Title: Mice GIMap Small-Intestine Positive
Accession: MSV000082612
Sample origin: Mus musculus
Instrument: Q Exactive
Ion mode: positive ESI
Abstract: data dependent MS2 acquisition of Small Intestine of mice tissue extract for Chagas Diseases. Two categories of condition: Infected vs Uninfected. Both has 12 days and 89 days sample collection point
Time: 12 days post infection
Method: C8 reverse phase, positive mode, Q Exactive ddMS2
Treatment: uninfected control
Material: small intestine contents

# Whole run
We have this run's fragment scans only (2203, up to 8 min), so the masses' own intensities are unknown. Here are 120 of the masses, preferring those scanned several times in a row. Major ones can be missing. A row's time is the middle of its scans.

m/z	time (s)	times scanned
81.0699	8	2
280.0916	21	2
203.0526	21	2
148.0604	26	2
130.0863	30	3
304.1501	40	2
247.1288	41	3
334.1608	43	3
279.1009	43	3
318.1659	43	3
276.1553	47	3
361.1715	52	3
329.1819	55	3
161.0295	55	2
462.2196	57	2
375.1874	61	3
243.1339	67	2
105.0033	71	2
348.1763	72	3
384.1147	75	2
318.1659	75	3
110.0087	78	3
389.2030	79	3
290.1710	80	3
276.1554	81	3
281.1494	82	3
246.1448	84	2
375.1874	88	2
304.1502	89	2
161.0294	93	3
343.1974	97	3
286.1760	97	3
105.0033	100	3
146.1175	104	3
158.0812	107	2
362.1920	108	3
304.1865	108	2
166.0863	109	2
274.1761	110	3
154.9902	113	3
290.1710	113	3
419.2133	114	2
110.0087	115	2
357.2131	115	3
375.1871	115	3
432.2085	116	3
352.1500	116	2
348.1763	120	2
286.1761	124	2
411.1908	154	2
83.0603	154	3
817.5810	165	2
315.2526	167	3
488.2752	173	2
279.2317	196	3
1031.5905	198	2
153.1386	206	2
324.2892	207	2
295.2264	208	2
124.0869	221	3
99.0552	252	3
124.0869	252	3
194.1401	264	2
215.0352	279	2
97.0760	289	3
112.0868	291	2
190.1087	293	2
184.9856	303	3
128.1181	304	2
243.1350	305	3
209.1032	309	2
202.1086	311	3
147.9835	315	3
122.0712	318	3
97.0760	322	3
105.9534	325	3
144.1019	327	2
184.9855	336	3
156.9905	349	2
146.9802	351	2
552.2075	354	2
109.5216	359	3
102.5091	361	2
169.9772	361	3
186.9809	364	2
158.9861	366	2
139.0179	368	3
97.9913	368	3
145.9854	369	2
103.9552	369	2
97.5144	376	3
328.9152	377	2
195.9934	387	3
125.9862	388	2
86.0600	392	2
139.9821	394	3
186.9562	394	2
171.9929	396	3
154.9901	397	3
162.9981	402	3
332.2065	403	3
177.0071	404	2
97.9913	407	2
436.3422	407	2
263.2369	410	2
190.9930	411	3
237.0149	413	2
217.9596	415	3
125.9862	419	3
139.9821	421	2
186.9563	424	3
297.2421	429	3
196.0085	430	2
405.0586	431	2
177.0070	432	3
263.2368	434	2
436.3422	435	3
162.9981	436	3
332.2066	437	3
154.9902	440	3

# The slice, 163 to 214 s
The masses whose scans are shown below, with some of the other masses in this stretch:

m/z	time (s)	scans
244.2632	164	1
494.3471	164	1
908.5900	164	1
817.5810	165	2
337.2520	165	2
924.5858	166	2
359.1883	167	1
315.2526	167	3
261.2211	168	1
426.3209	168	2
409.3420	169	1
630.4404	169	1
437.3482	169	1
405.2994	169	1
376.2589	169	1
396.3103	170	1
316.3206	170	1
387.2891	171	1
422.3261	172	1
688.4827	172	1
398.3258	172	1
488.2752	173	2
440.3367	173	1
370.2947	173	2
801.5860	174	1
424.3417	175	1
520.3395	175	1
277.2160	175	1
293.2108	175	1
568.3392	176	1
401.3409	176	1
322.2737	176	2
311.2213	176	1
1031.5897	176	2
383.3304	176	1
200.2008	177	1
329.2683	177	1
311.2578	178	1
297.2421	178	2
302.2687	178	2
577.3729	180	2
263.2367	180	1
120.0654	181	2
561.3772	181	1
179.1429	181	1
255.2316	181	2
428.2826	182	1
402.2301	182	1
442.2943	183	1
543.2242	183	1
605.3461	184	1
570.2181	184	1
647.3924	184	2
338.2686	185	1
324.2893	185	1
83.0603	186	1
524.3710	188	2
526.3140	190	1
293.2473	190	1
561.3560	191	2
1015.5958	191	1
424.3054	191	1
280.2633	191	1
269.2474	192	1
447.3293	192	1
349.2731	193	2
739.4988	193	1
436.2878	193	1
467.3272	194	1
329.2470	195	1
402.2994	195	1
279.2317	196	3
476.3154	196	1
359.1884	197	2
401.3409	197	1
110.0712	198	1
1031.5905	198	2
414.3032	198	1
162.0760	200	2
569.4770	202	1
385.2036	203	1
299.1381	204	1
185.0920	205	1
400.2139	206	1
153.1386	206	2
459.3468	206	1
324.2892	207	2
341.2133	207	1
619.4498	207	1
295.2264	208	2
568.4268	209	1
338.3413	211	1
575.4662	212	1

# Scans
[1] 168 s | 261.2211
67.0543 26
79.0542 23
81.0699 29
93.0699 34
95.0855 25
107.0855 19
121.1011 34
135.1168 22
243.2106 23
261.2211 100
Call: The ion is C18H29O+.
Annotated peaks: 67.0543 C5H7+ loss of C13H22O; 79.0542 C6H7+ loss of C12H22O; 81.0699 C6H9+ loss of C12H20O; 93.0699 C7H9+ loss of C11H20O; 95.0855 C7H11+ loss of C11H18O; 107.0855 C8H11+ loss of C10H18O; 121.1011 C9H13+ loss of C9H16O; 135.1168 C10H15+ loss of C8H14O; 243.2106 C18H27+ loss of H2O; 261.2211 precursor

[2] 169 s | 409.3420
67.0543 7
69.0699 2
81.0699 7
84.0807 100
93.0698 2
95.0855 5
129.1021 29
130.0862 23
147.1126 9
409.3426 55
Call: Ion C24H45N2O3+, likely [M+H]+ of C24H44N2O3; structure open. Class: Carboxylic acids and derivatives.
Annotated peaks: 67.0543 C5H7+; 81.0699 C6H9+; 84.0807 C5H10N+; 95.0855 C7H11+; 129.1021 C6H13N2O+; 130.0862 C6H12NO2+; 147.1126 C6H15N2O2+; 409.3426 precursor

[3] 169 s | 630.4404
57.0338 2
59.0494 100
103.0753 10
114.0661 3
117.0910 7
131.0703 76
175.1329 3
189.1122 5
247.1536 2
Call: Ion C30H64NO12+, likely [M+NH4]+ of C30H60O12; structure open.
Candidates for C30H60O12 [M+NH4]+, with the chance of each: CC(O)COC(C)COC(C)COC(C)COC(C)COC(C)COC(C)COC(C)COC(C)COC(C)C(=O)O (in silico) (0.11); CC(O)COC(C)COC(C)COC(C)COC(C)COC(C)COC(C)COC(C)COC(C)COCCC(=O)O (0.04); something else (0.85)
Annotated peaks: 59.0494 C3H7O+; 103.0753 C5H11O2+; 117.0910 C6H13O2+; 131.0703 C6H11O3+; 189.1122 C9H17O4+

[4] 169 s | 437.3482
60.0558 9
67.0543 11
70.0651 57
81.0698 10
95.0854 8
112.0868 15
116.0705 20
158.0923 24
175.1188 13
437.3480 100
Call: Ion C24H45N4O3+, likely [M+H]+ of C24H44N4O3; structure open. Class: Carboxylic acids and derivatives.
Annotated peaks: 67.0543 C5H7+; 70.0651 C4H8N+; 81.0698 C6H9+; 95.0854 C7H11+; 112.0868 C5H10N3+; 116.0705 C5H10NO2+; 158.0923 C6H12N3O2+; 175.1188 C6H15N4O2+; 437.3480 precursor

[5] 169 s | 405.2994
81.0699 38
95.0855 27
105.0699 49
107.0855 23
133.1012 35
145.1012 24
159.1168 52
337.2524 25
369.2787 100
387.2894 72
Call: C25H40O4, [M+H]+: O=C(CCC(C)C1CCC2C3CC(=O)C4CC(O)CCC4(C)C3CCC12C)OC or an isomer (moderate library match).
Annotated peaks: 81.0699 C6H9+; 95.0855 C7H11+; 105.0699 C8H9+; 107.0855 C8H11+; 133.1012 C10H13+; 145.1012 C11H13+; 159.1168 C12H15+; 337.2524 C24H33O+; 369.2787 C25H37O2+ loss of 2 H2O; 387.2894 C25H39O3+ loss of H2O

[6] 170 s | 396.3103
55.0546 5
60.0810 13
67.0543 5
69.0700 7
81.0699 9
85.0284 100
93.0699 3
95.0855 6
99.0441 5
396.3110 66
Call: acylcarnitine; CAR 16:2; C23H41NO4; [M+H]+.
Annotated peaks: 55.0546 C4H7+; 60.0810 C3H10N+; 67.0543 C5H7+; 69.0700 C5H9+; 81.0699 C6H9+; 85.0284 C4H5O2+; 95.0855 C7H11+; 99.0441 C5H7O2+; 396.3110 precursor

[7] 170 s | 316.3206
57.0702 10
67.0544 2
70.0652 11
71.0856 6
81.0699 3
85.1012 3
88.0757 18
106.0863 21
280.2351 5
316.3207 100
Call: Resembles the [M+H]+ spectrum of 2,2'-(Tetradecylimino)diethanol (CCCCCCCCCCCCCCN(CCO)CCO, m/z 302.3054); the precursor differs by +CH2. So [M+H]+ of C19H41NO2. The link is tentative.
Annotated peaks: 57.0702 C4H9+; 70.0652 C4H8N+; 71.0856 C5H11+; 85.1012 C6H13+; 88.0757 C4H10NO+; 106.0863 C4H12NO2+; 316.3207 precursor

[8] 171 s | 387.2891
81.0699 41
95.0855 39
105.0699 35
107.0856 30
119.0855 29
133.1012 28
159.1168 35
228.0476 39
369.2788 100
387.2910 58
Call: Appears at about the same time as scan 5, and the two masses fit one molecule, C25H40O4, as [M+H]+ there and [M+H-H2O]+ here. The ion is then C25H39O3+.
Annotated peaks: 81.0699 C6H9+; 95.0855 C7H11+; 105.0699 C8H9+; 107.0856 C8H11+; 119.0855 C9H11+; 133.1012 C10H13+; 159.1168 C12H15+; 369.2788 C25H37O2+ loss of H2O; 387.2910 precursor

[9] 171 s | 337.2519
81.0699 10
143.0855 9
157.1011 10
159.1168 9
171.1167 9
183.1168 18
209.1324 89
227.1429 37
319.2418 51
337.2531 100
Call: Tentative composition C24H33O+.
Annotated peaks: 81.0699 C6H9+; 143.0855 C11H11+ loss of C13H22O; 157.1011 C12H13+ loss of C12H20O; 159.1168 C12H15+ loss of C12H18O; 171.1167 C13H15+ loss of C11H18O; 183.1168 C14H15+ loss of C10H18O; 209.1324 C16H17+ loss of C8H16O; 227.1429 C16H19O+ loss of C8H14; 319.2418 C24H31+ loss of H2O; 337.2531 precursor

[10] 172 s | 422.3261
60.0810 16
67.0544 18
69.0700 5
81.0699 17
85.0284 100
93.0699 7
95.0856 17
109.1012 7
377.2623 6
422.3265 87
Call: CAR 18:3, C25H43NO4, [M+H]+; acylcarnitine by its class-specific fragments.
Annotated peaks: 60.0810 C3H10N+; 67.0544 C5H7+; 69.0700 C5H9+; 81.0699 C6H9+; 85.0284 C4H5O2+; 93.0699 C7H9+; 95.0856 C7H11+; 109.1012 C8H13+; 422.3265 precursor

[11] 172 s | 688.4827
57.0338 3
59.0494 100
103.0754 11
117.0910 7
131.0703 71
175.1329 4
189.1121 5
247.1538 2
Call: Ion C33H70NO13+, likely [M+NH4]+ of C33H66O13; structure open. Class: Organooxygen compounds.
Candidates for C33H66O13 [M+NH4]+, with the chance of each: CC(O)COC(C)COC(C)COC(C)COC(C)COC(C)COC(C)COC(C)COC(C)COC(C)COC(C)C(=O)O (in silico) (0.10); CC(O)COC(C)COC(C)COC(C)COC(C)COC(C)COC(C)COC(C)COC(C)COC(C)COCCC(=O)O (0.08); something else (0.82)
Annotated peaks: 59.0494 C3H7O+; 103.0754 C5H11O2+; 117.0910 C6H13O2+; 131.0703 C6H11O3+; 189.1121 C9H17O4+

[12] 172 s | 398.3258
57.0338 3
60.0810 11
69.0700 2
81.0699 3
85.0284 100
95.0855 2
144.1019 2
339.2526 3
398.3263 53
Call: The ion is C23H44NO4+.
Annotated peaks: 60.0810 C3H10N+; 85.0284 C4H5O2+; 398.3263 precursor

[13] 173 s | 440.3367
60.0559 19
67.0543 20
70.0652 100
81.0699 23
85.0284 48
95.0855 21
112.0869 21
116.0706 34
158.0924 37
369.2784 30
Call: Lipid: CAR 18:2;O (C25H45NO5, [M+H]+).
Annotated peaks: 67.0543 C5H7+; 70.0652 C4H8N+; 81.0699 C6H9+; 85.0284 C4H5O2+; 95.0855 C7H11+; 116.0706 C5H10NO2+; 369.2784 C25H37O2+

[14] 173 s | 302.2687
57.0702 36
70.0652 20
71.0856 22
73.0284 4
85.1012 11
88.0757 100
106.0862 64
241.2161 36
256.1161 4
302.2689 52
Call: Level 3: related to the [M+H]+ ion of Lauryl diethanolamide, CCCCCCCCCCCC(=O)N(CCO)CCO, with +CH2 (+14.0157 Da). So [M+H]+ of C17H35NO3. Most simply one more CH2 (methylated form or homolog), position undetermined. The scaffold is a hypothesis.
Annotated peaks: 57.0702 C4H9+; 70.0652 C4H8N+; 71.0856 C5H11+; 73.0284 C3H5O2+; 85.1012 C6H13+; 88.0757 C4H10NO+; 106.0862 C4H12NO2+ loss of C13H24O; 241.2161 C15H29O2+ loss of C2H7NO; 302.2689 precursor

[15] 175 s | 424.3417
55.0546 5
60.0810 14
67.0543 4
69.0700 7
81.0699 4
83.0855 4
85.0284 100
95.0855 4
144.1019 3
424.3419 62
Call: The ion is C25H46NO4+.
Annotated peaks: 55.0546 C4H7+; 60.0810 C3H10N+; 69.0700 C5H9+; 81.0699 C6H9+; 85.0284 C4H5O2+; 424.3419 precursor

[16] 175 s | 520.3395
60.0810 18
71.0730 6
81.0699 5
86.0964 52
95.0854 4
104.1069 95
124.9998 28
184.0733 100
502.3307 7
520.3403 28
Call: Lipid: LPC 18:2 (C26H50NO7P, [M+H]+).
Annotated peaks: 60.0810 C3H10N+; 81.0699 C6H9+; 86.0964 C5H12N+; 95.0854 C7H11+; 104.1069 C5H14NO+; 124.9998 C2H6O4P+; 184.0733 C5H15NO4P+; 502.3307 C26H49NO6P+ loss of H2O; 520.3403 precursor

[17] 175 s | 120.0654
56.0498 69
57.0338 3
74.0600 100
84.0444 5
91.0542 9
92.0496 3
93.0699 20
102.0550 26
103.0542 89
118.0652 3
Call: Ion C4H10NO3+, likely [M+H]+ of C4H9NO3; structure open. Class: Carboxylic acids and derivatives.
Candidates for C4H9NO3 [M+H]+, with the chance of each: threonine, CC(O)C(N)C(=O)O (0.44); O=C(O)CNCCO (0.07); something else (0.49)
Annotated peaks: 56.0498 C3H6N+ loss of CH2O2 + H2O; 74.0600 C3H8NO+ loss of CH2O2; 84.0444 C4H6NO+ loss of 2 H2O; 102.0550 C4H8NO2+ loss of H2O

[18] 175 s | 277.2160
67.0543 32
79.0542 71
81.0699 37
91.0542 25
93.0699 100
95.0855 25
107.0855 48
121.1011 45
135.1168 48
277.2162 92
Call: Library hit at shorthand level: FA 18:3;O | C18H30O3 | [M+H-H2O]+. Only the carbons, unsaturation and extra oxygens of the chain are known. Compound class: fatty acid.
Annotated peaks: 67.0543 C5H7+; 79.0542 C6H7+ loss of C12H22O2; 81.0699 C6H9+ loss of C12H20O2; 91.0542 C7H7+ loss of C11H22O2; 93.0699 C7H9+ loss of C11H20O2; 95.0855 C7H11+ loss of C11H18O2; 107.0855 C8H11+ loss of C10H18O2; 121.1011 C9H13+ loss of C9H16O2; 135.1168 C10H15+ loss of C8H14O2; 277.2162 precursor

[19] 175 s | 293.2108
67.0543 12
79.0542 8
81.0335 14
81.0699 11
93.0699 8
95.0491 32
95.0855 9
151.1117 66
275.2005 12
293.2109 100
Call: The ion is C18H29O3+.
Annotated peaks: 67.0543 C5H7+; 79.0542 C6H7+; 81.0335 C5H5O+; 81.0699 C6H9+; 93.0699 C7H9+; 95.0491 C6H7O+ loss of C12H22O2; 95.0855 C7H11+ loss of C11H18O3; 151.1117 C10H15O+ loss of C8H14O2; 275.2005 C18H27O2+ loss of H2O; 293.2109 precursor

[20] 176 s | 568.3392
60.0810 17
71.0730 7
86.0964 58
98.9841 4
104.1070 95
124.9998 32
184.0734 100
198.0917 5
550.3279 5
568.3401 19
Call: lysophosphatidylcholine; LPC 22:6; C30H50NO7P; [M+H]+.
Annotated peaks: 60.0810 C3H10N+; 86.0964 C5H12N+; 98.9841 H4O4P+; 104.1070 C5H14NO+; 124.9998 C2H6O4P+; 184.0734 C5H15NO4P+; 198.0917 C13H12NO+; 550.3279 C30H49NO6P+ loss of H2O; 568.3401 precursor

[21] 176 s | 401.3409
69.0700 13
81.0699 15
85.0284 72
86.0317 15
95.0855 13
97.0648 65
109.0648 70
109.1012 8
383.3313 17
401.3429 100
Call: The ion is C27H45O2+. Class: Steroids and steroid derivatives.
Annotated peaks: 69.0700 C5H9+; 81.0699 C6H9+; 85.0284 C4H5O2+; 95.0855 C7H11+; 97.0648 C6H9O+; 109.0648 C7H9O+; 109.1012 C8H13+; 383.3313 C27H43O+ loss of H2O; 401.3429 precursor

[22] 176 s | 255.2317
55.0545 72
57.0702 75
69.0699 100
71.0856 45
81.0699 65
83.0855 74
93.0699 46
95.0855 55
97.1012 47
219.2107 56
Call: The ion is C16H31O2+. Class: Fatty Acyls.
Annotated peaks: 55.0545 C4H7+; 57.0702 C4H9+ loss of C12H22O2; 69.0699 C5H9+ loss of C11H22O2; 71.0856 C5H11+ loss of C11H20O2; 81.0699 C6H9+ loss of C10H22O2; 83.0855 C6H11+ loss of C10H20O2; 93.0699 C7H9+; 95.0855 C7H11+ loss of C9H20O2; 97.1012 C7H13+ loss of C9H18O2; 219.2107 C16H27+ loss of 2 H2O

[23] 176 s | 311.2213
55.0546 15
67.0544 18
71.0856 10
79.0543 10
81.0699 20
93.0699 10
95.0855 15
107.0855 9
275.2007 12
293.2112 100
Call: The ion is C18H31O4+.
Annotated peaks: 55.0546 C4H7+; 67.0544 C5H7+; 71.0856 C5H11+; 79.0543 C6H7+; 81.0699 C6H9+; 93.0699 C7H9+; 95.0855 C7H11+; 107.0855 C8H11+; 275.2007 C18H27O2+ loss of 2 H2O; 293.2112 C18H29O3+ loss of H2O

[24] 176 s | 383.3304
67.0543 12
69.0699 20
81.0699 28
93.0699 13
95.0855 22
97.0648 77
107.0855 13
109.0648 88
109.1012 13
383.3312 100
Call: The ion is C27H43O+. Class: Steroids and steroid derivatives.
Annotated peaks: 67.0543 C5H7+; 69.0699 C5H9+; 81.0699 C6H9+; 93.0699 C7H9+; 95.0855 C7H11+; 97.0648 C6H9O+; 107.0855 C8H11+; 109.0648 C7H9O+; 109.1012 C8H13+; 383.3312 precursor

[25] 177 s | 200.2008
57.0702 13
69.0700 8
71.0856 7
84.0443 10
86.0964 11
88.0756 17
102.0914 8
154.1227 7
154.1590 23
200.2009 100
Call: Ion C12H26NO+, likely [M+H]+ of C12H25NO; structure open.
Candidates for C12H25NO [M+H]+, with the chance of each: Dodecanamide, CCCCCCCCCCCC(N)=O (0.44); something else (0.56)
Annotated peaks: 57.0702 C4H9+ loss of C8H17NO; 69.0700 C5H9+ loss of C7H17NO; 71.0856 C5H11+ loss of C7H15NO; 86.0964 C5H12N+ loss of C7H14O; 88.0756 C4H10NO+ loss of C8H16; 102.0914 C5H12NO+ loss of C7H14; 154.1590 C10H20N+ loss of C2H6O; 200.2009 precursor

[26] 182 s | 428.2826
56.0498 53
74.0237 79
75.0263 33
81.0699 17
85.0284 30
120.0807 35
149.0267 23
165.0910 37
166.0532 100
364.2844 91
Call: Ion C23H42NO4S+, likely [M+H]+ of C23H41NO4S; structure open. Class: Carboxylic acids and derivatives.
Annotated peaks: 56.0498 C3H6N+; 74.0237 C2H4NO2+; 81.0699 C6H9+; 85.0284 C4H5O2+; 120.0807 C8H10N+; 149.0267 C5H9O3S+; 165.0910 C10H13O2+; 166.0532 C5H12NO3S+; 364.2844 C22H38NO3+ loss of CH4OS

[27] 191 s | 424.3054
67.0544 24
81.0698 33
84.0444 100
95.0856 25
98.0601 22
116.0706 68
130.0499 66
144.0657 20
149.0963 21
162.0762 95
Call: Ion C24H42NO5+, likely [M+H]+ of C24H41NO5; structure open.
Annotated peaks: 67.0544 C5H7+; 81.0698 C6H9+; 84.0444 C4H6NO+; 95.0856 C7H11+; 98.0601 C5H8NO+; 116.0706 C5H10NO2+; 130.0499 C5H8NO3+; 144.0657 C6H10NO3+; 149.0963 C10H13O+; 162.0762 C6H12NO4+

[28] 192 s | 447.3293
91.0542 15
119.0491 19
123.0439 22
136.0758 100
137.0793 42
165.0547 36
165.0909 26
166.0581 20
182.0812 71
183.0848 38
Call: The ion is C27H44NO4+. Class: Carboxylic acids and derivatives. The selected precursor is its M+1 isotope peak.

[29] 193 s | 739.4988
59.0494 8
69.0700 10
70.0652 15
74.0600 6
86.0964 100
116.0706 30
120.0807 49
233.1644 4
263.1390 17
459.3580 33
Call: Ion C42H67N4O7+, likely [M+H]+ of C42H66N4O7; structure open. Class: Carboxylic acids and derivatives.
Candidates for C42H66N4O7 [M+H]+, with the chance of each: CCCCCC=CCC=CCCCCCCCC(=O)NC(C(=O)NC(C(=O)NC(Cc1ccccc1)C(=O)N1CCCC1C(=O)O)C(C)CC)C(C)O (in silico) (0.18); something else (0.82)
Annotated peaks: 59.0494 C3H7O+; 69.0700 C5H9+; 70.0652 C4H8N+; 74.0600 C3H8NO+; 86.0964 C5H12N+; 116.0706 C5H10NO2+; 120.0807 C8H10N+; 263.1390 C14H19N2O3+; 459.3580 C28H47N2O3+

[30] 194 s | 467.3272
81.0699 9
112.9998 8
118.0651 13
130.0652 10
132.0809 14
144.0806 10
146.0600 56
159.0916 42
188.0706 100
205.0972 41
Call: Ion C29H43N2O3+, likely [M+H]+ of C29H42N2O3; structure open.
Annotated peaks: 81.0699 C6H9+; 118.0651 C8H8N+; 130.0652 C9H8N+; 132.0809 C9H10N+; 144.0806 C10H10N+; 146.0600 C9H8NO+; 159.0916 C10H11N2+; 188.0706 C11H10NO2+; 205.0972 C11H13N2O2+

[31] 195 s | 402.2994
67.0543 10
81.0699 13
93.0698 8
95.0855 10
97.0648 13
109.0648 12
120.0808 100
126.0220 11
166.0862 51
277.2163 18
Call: Ion C25H40NO3+, likely [M+H]+ of C25H39NO3; structure open. Class: Carboxylic acids and derivatives.
Annotated peaks: 67.0543 C5H7+; 81.0699 C6H9+; 93.0698 C7H9+; 95.0855 C7H11+; 97.0648 C6H9O+; 109.0648 C7H9O+; 120.0808 C8H10N+; 166.0862 C9H12NO2+; 277.2163 C18H29O2+ loss of C7H11NO

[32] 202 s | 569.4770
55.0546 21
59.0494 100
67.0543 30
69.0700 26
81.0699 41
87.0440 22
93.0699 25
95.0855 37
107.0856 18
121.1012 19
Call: Tentative composition C34H65O6+.
Annotated peaks: 55.0546 C4H7+; 59.0494 C3H7O+; 67.0543 C5H7+; 69.0700 C5H9+; 81.0699 C6H9+; 87.0440 C4H7O2+; 93.0699 C7H9+; 95.0855 C7H11+; 107.0856 C8H11+; 121.1012 C9H13+

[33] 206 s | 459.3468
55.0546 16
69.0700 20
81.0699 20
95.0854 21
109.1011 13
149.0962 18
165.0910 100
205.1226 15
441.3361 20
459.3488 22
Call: Ion C29H47O4+, likely [M+H]+ of C29H46O4; structure open. Class: Prenol lipids.
Candidates for C29H46O4 [M+H]+, with the chance of each: CC(=CCCC(C)CCCC(C)CCCC1(C)CCc2c(C)c(O)c(C)c(C)c2O1)C(=O)O (in silico) (0.14); Cc1c(C)c2c(c(C=O)c1O)CCC(C)(C(=O)CCC(C)CCCC(C)CCCC(C)C)O2 (0.10); something else (0.76)
Annotated peaks: 55.0546 C4H7+; 69.0700 C5H9+; 81.0699 C6H9+; 95.0854 C7H11+; 109.1011 C8H13+; 149.0962 C10H13O+; 165.0910 C10H13O2+; 205.1226 C13H17O2+; 441.3361 C29H45O3+ loss of H2O; 459.3488 precursor

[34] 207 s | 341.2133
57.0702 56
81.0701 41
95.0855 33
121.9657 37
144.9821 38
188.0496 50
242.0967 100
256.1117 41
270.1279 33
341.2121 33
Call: By mass alone: 95.0855 C7H11+, 81.0701 C6H9+, 57.0702 C4H9+.

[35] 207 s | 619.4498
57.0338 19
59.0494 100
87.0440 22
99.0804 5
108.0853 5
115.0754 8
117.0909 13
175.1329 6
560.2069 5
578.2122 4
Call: By mass alone: 117.0909 C6H13O2+, 115.0754 C6H11O2+, 87.0440 C4H7O2+, 59.0494 C3H7O+, 57.0338 C3H5O+.

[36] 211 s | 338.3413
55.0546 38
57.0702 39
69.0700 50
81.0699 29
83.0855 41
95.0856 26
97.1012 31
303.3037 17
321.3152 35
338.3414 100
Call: Ion C22H44NO+, likely [M+H]+ of C22H43NO; structure open. Class: Fatty Acyls.
Annotated peaks: 55.0546 C4H7+; 57.0702 C4H9+; 69.0700 C5H9+; 81.0699 C6H9+; 83.0855 C6H11+; 95.0856 C7H11+; 97.1012 C7H13+; 303.3037 C22H39+ loss of H2O + NH3; 321.3152 C22H41O+ loss of NH3; 338.3414 precursor

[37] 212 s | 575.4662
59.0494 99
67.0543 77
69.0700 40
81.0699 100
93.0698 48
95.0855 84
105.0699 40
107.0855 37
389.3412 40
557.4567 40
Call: Precursor ion composition C36H63O5+; no structure assigned.
Annotated peaks: 59.0494 C3H7O+; 67.0543 C5H7+; 69.0700 C5H9+; 81.0699 C6H9+; 93.0698 C7H9+; 95.0855 C7H11+; 105.0699 C8H9+; 107.0855 C8H11+; 389.3412 C26H45O2+ loss of C10H18O3; 557.4567 C36H61O4+ loss of H2O

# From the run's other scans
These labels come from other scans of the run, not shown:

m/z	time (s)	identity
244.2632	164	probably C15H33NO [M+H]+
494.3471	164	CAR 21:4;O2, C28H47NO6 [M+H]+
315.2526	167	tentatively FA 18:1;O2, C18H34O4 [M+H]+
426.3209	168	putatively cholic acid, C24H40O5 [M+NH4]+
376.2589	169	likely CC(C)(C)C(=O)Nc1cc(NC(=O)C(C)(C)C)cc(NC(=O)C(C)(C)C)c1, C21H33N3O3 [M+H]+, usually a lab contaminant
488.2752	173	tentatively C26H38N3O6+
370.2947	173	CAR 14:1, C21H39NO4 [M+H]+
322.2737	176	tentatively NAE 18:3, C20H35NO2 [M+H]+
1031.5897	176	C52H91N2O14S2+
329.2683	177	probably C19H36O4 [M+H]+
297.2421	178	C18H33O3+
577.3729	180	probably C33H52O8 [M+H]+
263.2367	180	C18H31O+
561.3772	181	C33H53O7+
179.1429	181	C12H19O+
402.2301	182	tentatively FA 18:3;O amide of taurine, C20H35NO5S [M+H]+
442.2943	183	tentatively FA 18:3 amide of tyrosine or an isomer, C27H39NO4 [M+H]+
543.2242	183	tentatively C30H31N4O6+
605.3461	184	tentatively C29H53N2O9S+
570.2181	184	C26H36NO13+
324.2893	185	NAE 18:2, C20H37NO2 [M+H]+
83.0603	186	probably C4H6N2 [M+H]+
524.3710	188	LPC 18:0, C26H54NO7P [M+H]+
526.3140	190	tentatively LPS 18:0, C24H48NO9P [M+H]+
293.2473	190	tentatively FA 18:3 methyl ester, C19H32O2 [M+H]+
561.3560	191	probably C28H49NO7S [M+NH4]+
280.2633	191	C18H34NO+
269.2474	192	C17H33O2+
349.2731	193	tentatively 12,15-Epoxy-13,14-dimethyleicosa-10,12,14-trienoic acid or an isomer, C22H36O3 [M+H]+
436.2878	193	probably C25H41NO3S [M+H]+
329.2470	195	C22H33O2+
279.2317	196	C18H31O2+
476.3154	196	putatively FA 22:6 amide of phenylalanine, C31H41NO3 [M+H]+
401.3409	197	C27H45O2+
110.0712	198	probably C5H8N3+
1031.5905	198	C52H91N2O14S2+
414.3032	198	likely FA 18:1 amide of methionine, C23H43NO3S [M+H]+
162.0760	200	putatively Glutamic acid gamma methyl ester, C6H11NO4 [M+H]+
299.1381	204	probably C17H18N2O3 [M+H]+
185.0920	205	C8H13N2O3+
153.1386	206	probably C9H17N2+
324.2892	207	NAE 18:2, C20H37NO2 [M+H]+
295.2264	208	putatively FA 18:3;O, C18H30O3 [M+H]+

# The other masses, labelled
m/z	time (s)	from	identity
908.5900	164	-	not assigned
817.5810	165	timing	probably [2M+H]+ of the molecule that gives 426.3209 (putatively cholic acid)
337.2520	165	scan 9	tentatively C24H33O+
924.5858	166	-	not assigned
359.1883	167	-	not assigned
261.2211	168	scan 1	C18H29O+
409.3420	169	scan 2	probably C24H44N2O3 [M+H]+
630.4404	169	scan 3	probably C30H60O12 [M+NH4]+
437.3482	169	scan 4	probably C24H44N4O3 [M+H]+
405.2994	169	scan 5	tentatively COC(=O)CCC(C)C1CCC2C3CC(=O)C4CC(O)CCC4(C)C3CCC12C or an isomer, C25H40O4 [M+H]+
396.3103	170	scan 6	CAR 16:2, C23H41NO4 [M+H]+
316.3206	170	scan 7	probably C19H41NO2 [M+H]+
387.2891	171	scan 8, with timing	probably [M+H-H2O]+ of the molecule that gives 405.2994 (C25H40O4)
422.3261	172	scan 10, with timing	CAR 18:3, C25H43NO4 [M+H]+, though it may just be [M+H-H2O]+ of the molecule that gives 440.3367 (CAR 18:2;O)
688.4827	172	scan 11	probably C33H66O13 [M+NH4]+
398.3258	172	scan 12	C23H44NO4+
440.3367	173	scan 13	CAR 18:2;O, C25H45NO5 [M+H]+
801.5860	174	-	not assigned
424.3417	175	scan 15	C25H46NO4+
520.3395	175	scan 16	LPC 18:2, C26H50NO7P [M+H]+
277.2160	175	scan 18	putatively FA 18:3;O, C18H30O3 [M+H-H2O]+
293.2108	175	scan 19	C18H29O3+
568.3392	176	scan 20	LPC 22:6, C30H50NO7P [M+H]+
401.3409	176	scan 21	C27H45O2+
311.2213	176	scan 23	C18H31O4+
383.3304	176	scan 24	C27H43O+
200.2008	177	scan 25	probably C12H25NO [M+H]+
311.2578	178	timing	probably [M+H-H2O]+ of the molecule that gives 329.2683 (C19H36O4)
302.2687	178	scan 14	probably C17H35NO3 [M+H]+
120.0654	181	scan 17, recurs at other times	probably C4H9NO3 [M+H]+ (perhaps background, or a peak's tail)
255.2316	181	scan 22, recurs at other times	C16H31O2+ (perhaps background, or a peak's tail)
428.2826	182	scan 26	probably C23H41NO4S [M+H]+
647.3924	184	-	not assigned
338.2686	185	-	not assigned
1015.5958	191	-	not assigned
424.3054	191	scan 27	probably C24H41NO5 [M+H]+
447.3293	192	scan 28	perhaps an isotope peak of C27H44NO4+
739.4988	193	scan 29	probably C42H66N4O7 [M+H]+
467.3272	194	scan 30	probably C29H42N2O3 [M+H]+
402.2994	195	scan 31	probably C25H39NO3 [M+H]+
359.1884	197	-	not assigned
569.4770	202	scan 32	tentatively C34H65O6+
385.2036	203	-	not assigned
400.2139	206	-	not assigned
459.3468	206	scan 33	probably C29H46O4 [M+H]+
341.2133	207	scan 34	not assigned
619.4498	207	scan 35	not assigned
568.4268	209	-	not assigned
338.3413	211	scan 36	probably C22H43NO [M+H]+
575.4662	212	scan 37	C36H63O5+

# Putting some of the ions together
- At 168 s, 2 masses probably come from one molecule, putatively cholic acid (C24H40O5): 426.3209 [M+NH4]+ and 817.5810 [2M+H]+.
- At 169 s, 2 masses probably come from one molecule, tentatively COC(=O)CCC(C)C1CCC2C3CC(=O)C4CC(O)CCC4(C)C3CCC12C or an isomer (C25H40O4): 405.2994 [M+H]+ and 387.2891 [M+H-H2O]+.
- At 177 s, 2 masses probably come from one molecule, C19H36O4: 329.2683 [M+H]+ and 311.2578 [M+H-H2O]+.